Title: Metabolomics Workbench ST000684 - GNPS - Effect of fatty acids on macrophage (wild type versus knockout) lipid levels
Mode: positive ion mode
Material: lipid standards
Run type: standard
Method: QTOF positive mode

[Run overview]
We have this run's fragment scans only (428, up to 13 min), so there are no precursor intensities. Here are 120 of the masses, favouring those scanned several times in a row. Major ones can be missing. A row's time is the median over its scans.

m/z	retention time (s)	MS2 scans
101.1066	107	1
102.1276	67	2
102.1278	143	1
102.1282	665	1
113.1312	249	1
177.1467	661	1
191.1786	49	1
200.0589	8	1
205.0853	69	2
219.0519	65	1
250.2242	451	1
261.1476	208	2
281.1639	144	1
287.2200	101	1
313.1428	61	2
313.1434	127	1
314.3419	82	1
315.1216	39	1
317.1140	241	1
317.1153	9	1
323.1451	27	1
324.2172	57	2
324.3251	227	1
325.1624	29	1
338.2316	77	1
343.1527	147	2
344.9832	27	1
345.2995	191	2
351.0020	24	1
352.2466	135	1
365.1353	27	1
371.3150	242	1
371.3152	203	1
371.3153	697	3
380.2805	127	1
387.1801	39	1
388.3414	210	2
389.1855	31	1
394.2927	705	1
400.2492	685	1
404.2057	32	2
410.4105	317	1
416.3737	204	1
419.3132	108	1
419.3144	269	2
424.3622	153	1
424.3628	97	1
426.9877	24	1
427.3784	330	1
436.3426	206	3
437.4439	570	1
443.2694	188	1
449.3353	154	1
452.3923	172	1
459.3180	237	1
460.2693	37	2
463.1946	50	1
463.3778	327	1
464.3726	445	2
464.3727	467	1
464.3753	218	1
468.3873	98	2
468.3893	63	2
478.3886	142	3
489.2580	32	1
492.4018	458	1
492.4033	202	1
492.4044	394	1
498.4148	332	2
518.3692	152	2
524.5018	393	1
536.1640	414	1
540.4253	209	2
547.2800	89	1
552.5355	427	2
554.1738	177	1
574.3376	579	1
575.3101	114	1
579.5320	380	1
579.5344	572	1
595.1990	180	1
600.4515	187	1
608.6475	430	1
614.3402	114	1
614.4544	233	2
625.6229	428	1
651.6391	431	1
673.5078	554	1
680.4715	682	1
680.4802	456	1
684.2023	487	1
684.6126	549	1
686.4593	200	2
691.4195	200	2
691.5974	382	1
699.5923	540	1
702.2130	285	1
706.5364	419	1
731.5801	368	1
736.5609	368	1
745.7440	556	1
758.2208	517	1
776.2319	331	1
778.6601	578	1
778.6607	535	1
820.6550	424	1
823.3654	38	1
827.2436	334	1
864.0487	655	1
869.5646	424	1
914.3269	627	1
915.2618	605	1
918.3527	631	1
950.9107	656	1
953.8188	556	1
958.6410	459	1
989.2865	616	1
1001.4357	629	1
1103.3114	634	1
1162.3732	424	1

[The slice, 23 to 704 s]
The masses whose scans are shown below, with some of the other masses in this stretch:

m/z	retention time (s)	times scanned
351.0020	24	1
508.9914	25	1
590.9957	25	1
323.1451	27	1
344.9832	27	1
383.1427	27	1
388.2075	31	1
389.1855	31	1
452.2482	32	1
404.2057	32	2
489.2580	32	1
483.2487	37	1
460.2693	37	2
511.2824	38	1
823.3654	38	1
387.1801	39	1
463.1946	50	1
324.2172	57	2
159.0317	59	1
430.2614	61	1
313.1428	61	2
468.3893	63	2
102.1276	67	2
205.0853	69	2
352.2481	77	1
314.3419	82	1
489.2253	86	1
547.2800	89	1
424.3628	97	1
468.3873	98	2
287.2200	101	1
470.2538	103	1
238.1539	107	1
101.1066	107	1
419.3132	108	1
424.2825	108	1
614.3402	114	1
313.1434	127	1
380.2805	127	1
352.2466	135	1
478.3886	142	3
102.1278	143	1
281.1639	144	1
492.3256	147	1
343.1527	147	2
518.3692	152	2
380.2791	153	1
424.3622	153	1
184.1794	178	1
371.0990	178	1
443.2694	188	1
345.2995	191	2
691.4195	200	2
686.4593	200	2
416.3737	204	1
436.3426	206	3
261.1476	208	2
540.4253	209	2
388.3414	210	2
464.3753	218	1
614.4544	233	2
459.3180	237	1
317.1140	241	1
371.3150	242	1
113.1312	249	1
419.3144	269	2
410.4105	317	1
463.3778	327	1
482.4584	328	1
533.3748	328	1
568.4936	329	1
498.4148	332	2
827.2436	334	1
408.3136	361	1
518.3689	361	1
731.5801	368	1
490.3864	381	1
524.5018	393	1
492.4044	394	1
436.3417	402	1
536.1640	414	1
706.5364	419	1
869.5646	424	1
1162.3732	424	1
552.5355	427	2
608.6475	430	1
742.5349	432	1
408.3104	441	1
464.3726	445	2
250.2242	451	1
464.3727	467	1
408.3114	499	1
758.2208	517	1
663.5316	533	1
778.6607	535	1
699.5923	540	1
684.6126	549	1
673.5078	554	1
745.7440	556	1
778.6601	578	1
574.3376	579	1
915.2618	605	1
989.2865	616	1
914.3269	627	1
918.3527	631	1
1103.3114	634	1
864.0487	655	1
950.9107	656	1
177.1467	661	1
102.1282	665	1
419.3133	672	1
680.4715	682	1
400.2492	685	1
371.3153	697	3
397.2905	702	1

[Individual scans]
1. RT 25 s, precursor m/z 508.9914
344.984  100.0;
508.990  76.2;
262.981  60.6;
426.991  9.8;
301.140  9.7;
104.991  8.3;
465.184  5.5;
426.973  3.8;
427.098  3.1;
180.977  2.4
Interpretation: Likely inorganic or metal-containing ion. Confidence 0.80.

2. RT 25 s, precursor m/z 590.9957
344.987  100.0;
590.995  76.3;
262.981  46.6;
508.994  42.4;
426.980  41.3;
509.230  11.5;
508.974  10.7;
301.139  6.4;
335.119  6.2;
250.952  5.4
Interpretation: Likely inorganic or metal-containing ion. Confidence 0.80.

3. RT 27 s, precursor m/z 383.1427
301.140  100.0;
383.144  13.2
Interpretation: Tentative composition C20H24NaO6+. Confidence 0.67.
Fragment ions: 383.144 = C20H24NaO6+ precursor; 301.140 = C16H22NaO4+ (loss of C4H2O2)

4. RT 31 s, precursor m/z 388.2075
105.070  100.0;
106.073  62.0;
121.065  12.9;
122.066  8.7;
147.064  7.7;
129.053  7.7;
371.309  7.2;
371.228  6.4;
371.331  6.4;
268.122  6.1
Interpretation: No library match. Formula candidates: C17H30N3O7+, score 0.12. By mass alone: 121.065 C8H9O+, 105.070 C8H9+.

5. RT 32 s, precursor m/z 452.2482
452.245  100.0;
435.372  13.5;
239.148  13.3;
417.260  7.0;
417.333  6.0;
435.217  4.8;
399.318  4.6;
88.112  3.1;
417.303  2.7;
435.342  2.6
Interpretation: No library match. No confident formula. By mass alone: 88.112 C5H14N+.

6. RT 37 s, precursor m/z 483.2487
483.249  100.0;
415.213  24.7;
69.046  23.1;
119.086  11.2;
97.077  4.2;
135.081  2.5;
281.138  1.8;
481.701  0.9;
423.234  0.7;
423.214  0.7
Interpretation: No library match. No confident formula. By mass alone: 135.081 C9H11O+, 119.086 C9H11+, 97.077 C5H9N2+.

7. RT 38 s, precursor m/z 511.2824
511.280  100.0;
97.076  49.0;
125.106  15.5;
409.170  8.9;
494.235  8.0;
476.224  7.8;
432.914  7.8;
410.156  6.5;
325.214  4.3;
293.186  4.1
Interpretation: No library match. No confident formula. By mass alone: 97.076 C5H9N2+.

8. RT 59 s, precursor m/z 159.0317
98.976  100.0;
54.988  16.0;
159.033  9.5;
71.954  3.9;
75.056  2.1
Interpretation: Likely inorganic or metal-containing ion. Confidence 0.80.

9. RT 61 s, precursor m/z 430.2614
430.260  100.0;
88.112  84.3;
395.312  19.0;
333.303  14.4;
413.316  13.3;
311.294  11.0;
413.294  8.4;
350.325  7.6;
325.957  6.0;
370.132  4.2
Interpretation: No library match. Formula candidates: C22H40NO5S+, score 0.24. By mass alone: 88.112 C5H14N+.

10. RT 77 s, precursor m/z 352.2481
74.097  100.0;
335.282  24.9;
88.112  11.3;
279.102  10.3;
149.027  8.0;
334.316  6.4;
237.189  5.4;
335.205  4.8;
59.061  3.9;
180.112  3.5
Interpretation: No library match. No confident formula. By mass alone: 88.112 C5H14N+, 74.097 C4H12N+.

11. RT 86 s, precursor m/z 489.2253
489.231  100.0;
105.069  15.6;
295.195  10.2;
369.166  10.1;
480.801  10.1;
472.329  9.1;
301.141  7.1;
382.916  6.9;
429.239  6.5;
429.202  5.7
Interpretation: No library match. No confident formula. Losses from the precursor: C2H4O2 to 429.202. By mass alone: 105.069 C8H9+.

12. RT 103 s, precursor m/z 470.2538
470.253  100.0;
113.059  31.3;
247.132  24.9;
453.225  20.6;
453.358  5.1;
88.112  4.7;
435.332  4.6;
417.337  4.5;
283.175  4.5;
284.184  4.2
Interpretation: Tentative composition C27H36NO6+. Confidence 0.76.
Fragment ions: 470.253 = C27H36NO6+ precursor; 453.225 = C27H33O6+ (loss of NH3); 284.184 = C15H26NO4+; 247.132 = C15H19O3+; 113.059 = C6H9O2+; 88.112 = C5H14N+
Chance of each structure for C27H32O6 [M+NH4]+: C=C(C)C(=O)OCCOc1ccc(C(C)(C)c2ccc(OCCOC(=O)C(=C)C)cc2)cc1 0.22; C=CC(=O)OCCCOc1ccc(C(C)(C)c2ccc(OCCCOC(=O)C=C)cc2)cc1 0.04; something else 0.74

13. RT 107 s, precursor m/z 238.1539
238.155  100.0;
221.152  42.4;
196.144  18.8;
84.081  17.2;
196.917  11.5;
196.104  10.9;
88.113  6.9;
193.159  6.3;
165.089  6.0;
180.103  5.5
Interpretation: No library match. No confident formula. By mass alone: 84.081 C5H10N+. Commonly read as 84.081 (lysine or pipecolate immonium), though other structures fit.

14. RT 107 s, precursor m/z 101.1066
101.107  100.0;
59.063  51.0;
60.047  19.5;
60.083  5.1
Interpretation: Ion C5H13N2+, likely [M+H]+ of C5H12N2; structure open.

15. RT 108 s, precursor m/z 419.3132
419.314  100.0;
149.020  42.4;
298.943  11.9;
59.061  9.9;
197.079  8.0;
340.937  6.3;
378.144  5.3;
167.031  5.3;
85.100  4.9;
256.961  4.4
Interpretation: Tentative composition C24H44NaO4+.

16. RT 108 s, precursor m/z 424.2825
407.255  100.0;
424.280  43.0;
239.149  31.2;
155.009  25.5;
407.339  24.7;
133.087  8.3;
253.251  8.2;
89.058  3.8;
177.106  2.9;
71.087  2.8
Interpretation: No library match. Formula candidates: C20H43NO6P+, score 0.69; C25H39NNaO3+, score 0.10. Assuming C20H43NO6P+: assigned ions: 407.255 C20H40O6P+, 253.251 C17H33O+, 155.009 C3H8O5P+. Losses from the precursor: NH3 to 407.255.

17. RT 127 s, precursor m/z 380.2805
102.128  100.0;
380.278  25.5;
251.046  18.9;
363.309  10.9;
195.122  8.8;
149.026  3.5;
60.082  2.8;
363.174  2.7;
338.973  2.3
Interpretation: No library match. Formula candidates: C22H38NO4+, score 0.10. By mass alone: 102.128 C6H16N+.

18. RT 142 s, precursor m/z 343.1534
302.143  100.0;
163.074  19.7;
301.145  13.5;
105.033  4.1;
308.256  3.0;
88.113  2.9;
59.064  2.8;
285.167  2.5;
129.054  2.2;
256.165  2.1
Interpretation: Tentative composition C20H23O5+. Some main peaks are unassigned, so the spectrum may be mixed.

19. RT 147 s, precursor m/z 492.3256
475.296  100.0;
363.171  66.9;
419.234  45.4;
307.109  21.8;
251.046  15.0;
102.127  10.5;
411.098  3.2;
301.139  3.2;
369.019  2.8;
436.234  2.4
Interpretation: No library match. Formula candidates: C27H46N3O3S+, score 0.59. Assuming C27H46N3O3S+: peaks explained: 475.296 C27H43N2O3S+, 419.234 C23H35N2O3S+, 363.171 C19H27N2O3S+, 307.109 C15H19N2O3S+, 251.046 C11H11N2O3S+, 102.127 C6H16N+. Losses from the precursor: NH3 to 475.296.

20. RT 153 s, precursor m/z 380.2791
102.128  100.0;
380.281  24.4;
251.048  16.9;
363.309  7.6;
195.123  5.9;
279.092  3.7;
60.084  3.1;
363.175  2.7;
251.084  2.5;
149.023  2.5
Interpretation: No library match. Formula candidates: C22H38NO4+, score 0.36. By mass alone: 102.128 C6H16N+.

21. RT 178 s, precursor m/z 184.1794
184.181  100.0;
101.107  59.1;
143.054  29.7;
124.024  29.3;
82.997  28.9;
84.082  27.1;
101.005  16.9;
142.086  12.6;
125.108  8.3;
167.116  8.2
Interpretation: Tentative composition C10H22N3+. The call may need more than this one scan.

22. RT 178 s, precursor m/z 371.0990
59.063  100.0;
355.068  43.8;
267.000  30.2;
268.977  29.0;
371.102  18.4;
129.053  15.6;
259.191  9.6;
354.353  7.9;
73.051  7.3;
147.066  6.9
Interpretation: Likely siloxane background ion. Confidence 0.95.

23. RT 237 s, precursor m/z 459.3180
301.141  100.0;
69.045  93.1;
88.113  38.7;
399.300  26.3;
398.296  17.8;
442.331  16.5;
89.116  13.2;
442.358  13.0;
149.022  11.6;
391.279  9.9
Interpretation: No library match. No confident formula. By mass alone: 88.113 C5H14N+, 69.045 C3H5N2+.

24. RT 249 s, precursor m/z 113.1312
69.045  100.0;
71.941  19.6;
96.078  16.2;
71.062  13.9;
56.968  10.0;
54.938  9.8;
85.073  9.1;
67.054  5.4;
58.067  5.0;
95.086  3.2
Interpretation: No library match. No confident formula.

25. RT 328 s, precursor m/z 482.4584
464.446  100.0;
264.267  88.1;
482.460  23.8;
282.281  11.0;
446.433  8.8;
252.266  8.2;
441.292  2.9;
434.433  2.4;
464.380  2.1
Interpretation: Tentatively the lipid Cer 30:1;O2 (C30H59NO3, [M+H]+). Confidence 0.64.
Fragment ions: 482.460 = C30H60NO3+ precursor; 464.446 = C30H58NO2+ (loss of H2O); 446.433 = C30H56NO+ (loss of 2 H2O); 264.267 = C18H34N+; 252.266 = C17H34N+

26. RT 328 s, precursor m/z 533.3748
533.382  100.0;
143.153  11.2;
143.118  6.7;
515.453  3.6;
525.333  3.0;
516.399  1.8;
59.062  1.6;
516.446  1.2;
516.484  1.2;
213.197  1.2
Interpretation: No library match. No confident formula. By mass alone: 143.153 C8H19N2+, 143.118 C7H15N2O+.

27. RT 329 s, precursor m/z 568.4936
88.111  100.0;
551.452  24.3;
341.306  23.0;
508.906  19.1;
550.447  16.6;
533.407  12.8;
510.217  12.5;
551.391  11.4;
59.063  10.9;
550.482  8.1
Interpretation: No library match. Formula candidates: C34H66NO5+, score 0.67. The first would be C34H65NO5 as [M+H]+. Assuming C34H66NO5+: assigned ions: 550.482 C34H64NO4+, 88.111 C5H14N+.

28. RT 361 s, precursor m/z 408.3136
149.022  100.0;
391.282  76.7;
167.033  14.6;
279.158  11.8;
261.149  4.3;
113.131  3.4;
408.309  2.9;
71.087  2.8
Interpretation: Ion C24H42NO4+, likely [M+NH4]+ of C24H38O4; structure open. Confidence 0.87. Likely class: Benzene and substituted derivatives.
Fragment ions: 408.309 = C24H42NO4+ precursor; 391.282 = C24H39O4+ (loss of NH3); 279.158 = C16H23O4+; 167.033 = C8H7O4+; 149.022 = C8H5O3+

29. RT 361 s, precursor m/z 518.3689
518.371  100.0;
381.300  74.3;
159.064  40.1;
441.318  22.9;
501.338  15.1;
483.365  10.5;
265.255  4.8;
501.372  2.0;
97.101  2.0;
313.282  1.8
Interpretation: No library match. Formula candidates: C27H52NO8+, score 0.41.

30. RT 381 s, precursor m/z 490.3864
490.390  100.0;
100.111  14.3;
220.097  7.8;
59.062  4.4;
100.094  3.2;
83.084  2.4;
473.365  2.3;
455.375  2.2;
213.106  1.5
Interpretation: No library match. No confident formula. By mass alone: 100.111 C6H14N+, 83.084 C6H11+.

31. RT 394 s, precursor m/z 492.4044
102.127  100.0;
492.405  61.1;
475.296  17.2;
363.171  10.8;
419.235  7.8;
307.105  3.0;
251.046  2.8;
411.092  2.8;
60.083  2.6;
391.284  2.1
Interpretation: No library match. Formula candidates: C30H54NO4+, score 0.33. By mass alone: 102.127 C6H16N+.

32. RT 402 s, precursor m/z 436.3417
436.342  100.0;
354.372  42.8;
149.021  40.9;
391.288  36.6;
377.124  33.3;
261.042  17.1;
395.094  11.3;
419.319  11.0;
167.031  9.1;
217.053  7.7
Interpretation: Tentative composition C26H46NO4+. The call may need more than this one scan.

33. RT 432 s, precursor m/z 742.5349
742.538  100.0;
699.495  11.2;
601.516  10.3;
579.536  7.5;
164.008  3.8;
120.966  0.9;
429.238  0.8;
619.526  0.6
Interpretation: Tentatively the lipid PE 34:0 (C39H78NO8P, [M+Na]+). Confidence 0.56.
Fragment ions: 742.538 = C39H78NNaO8P+ precursor; 699.495 = C37H73NaO8P+ (loss of C2H5N); 619.526 = C37H72NaO5+; 429.238 = C20H39NaO6P+; 164.008 = C2H8NNaO4P+

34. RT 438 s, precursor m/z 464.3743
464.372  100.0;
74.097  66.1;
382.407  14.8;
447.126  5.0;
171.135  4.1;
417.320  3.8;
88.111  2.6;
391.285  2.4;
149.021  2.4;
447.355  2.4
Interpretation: Tentative composition C28H50NO4+. Confidence 0.76. Likely class: Steroids and steroid derivatives.
Fragment ions: 464.372 = C28H50NO4+ precursor; 74.097 = C4H12N+

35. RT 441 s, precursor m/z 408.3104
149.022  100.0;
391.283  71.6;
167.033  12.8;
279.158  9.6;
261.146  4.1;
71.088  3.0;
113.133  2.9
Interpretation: Ion C24H42NO4+, likely [M+NH4]+ of C24H38O4; structure open. Confidence 0.87. Likely class: Benzene and substituted derivatives.
Fragment ions: 391.283 = C24H39O4+ (loss of NH3); 279.158 = C16H23O4+; 167.033 = C8H7O4+; 149.022 = C8H5O3+

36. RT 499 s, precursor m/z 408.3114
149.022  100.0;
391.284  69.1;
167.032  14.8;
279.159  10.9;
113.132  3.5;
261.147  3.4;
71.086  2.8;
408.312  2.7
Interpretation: Ion C24H42NO4+, likely [M+NH4]+ of C24H38O4; structure open. Confidence 0.87. Likely class: Benzene and substituted derivatives.
Fragment ions: 408.312 = C24H42NO4+ precursor; 391.284 = C24H39O4+ (loss of NH3); 279.159 = C16H23O4+; 167.032 = C8H7O4+; 149.022 = C8H5O3+

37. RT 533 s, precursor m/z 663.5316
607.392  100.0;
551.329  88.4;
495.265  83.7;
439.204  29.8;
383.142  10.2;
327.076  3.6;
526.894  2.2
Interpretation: Ion formula C39H76KO5+; adduct and structure open. This ion alone may not settle the call.

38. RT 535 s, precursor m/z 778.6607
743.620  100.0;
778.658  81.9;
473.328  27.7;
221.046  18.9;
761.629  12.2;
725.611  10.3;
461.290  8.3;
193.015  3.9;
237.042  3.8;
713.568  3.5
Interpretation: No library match. No confident formula. Losses from the precursor: NH3 to 761.629, H2O + NH3 to 743.620.

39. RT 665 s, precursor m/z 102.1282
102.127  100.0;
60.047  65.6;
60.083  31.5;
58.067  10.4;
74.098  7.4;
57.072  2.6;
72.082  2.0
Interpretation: Tentative composition C6H16N+.

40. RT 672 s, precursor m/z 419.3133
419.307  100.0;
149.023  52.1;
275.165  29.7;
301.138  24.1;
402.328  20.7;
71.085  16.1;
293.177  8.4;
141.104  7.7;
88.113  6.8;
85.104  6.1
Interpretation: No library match. No confident formula. By mass alone: 88.113 C5H14N+, 71.085 C5H11+.

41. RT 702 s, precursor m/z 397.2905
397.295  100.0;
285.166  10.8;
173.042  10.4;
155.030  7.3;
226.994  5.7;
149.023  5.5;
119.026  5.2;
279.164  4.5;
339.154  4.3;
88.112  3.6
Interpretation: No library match. No confident formula. By mass alone: 88.112 C5H14N+.

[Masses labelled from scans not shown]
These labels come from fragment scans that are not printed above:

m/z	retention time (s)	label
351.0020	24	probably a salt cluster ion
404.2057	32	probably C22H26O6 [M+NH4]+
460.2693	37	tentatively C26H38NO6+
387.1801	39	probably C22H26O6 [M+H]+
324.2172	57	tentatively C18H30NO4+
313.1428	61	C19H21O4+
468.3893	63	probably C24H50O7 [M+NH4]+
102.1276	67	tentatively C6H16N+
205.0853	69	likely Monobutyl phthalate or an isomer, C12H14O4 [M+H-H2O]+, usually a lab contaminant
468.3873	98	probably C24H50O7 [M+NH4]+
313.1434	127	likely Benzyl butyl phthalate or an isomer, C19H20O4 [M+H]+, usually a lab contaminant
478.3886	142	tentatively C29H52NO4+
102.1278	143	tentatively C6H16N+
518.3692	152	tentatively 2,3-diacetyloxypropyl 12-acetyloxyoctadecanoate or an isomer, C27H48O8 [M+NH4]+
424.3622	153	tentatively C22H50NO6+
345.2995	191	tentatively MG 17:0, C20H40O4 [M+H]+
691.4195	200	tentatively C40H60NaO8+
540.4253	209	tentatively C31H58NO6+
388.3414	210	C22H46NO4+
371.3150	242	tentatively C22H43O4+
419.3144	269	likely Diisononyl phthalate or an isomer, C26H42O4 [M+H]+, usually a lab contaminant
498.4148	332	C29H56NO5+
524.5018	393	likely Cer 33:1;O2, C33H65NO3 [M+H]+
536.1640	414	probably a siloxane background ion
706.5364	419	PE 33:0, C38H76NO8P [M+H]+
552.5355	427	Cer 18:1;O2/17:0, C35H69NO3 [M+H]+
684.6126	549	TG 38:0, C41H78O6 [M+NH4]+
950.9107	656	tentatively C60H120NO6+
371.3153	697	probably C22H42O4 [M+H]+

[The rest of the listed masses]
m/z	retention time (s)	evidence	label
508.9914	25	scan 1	probably an inorganic or metal-containing ion
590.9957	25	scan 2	probably an inorganic or metal-containing ion
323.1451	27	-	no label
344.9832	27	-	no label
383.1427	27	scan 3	tentatively C20H24NaO6+
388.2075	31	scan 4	no label
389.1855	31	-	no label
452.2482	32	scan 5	no label
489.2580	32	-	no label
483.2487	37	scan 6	no label
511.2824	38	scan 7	no label
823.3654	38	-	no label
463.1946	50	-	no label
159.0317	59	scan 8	probably an inorganic or metal-containing ion
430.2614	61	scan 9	no label
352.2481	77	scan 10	no label
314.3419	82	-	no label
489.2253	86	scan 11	no label
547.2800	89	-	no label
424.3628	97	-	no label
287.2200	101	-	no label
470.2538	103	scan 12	tentatively C27H36NO6+
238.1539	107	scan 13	no label
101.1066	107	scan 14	probably C5H12N2 [M+H]+
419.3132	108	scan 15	tentatively C24H44NaO4+
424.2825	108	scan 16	no label
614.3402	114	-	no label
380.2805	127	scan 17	no label
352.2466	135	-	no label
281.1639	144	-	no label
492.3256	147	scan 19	no label
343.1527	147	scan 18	tentatively C20H23O5+ (the spectrum may be mixed)
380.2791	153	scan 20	no label
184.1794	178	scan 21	tentatively C10H22N3+
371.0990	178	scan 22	probably a siloxane background ion
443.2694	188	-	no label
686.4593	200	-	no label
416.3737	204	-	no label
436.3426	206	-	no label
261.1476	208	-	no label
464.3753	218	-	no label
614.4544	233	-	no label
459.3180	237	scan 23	no label
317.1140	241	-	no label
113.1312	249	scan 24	no label
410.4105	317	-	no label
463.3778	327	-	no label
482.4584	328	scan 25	tentatively Cer 30:1;O2, C30H59NO3 [M+H]+
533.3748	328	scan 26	no label
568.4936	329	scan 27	no label
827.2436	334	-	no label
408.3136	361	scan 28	probably C24H38O4 [M+NH4]+
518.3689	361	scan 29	no label
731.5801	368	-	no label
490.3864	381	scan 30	no label
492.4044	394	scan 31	no label
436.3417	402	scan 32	tentatively C26H46NO4+
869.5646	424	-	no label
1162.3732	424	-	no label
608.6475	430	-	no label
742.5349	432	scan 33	tentatively PE 34:0, C39H78NO8P [M+Na]+
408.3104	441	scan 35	probably C24H38O4 [M+NH4]+
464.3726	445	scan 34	tentatively C28H50NO4+
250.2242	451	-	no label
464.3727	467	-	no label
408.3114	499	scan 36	probably C24H38O4 [M+NH4]+
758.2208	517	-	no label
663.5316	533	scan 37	probably C39H76KO5+
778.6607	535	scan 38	no label
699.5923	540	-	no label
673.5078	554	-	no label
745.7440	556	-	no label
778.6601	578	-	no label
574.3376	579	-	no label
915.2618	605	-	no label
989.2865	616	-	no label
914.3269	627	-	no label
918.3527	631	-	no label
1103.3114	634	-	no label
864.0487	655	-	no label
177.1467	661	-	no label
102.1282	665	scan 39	tentatively C6H16N+
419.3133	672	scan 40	no label
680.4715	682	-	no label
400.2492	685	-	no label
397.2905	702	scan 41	no label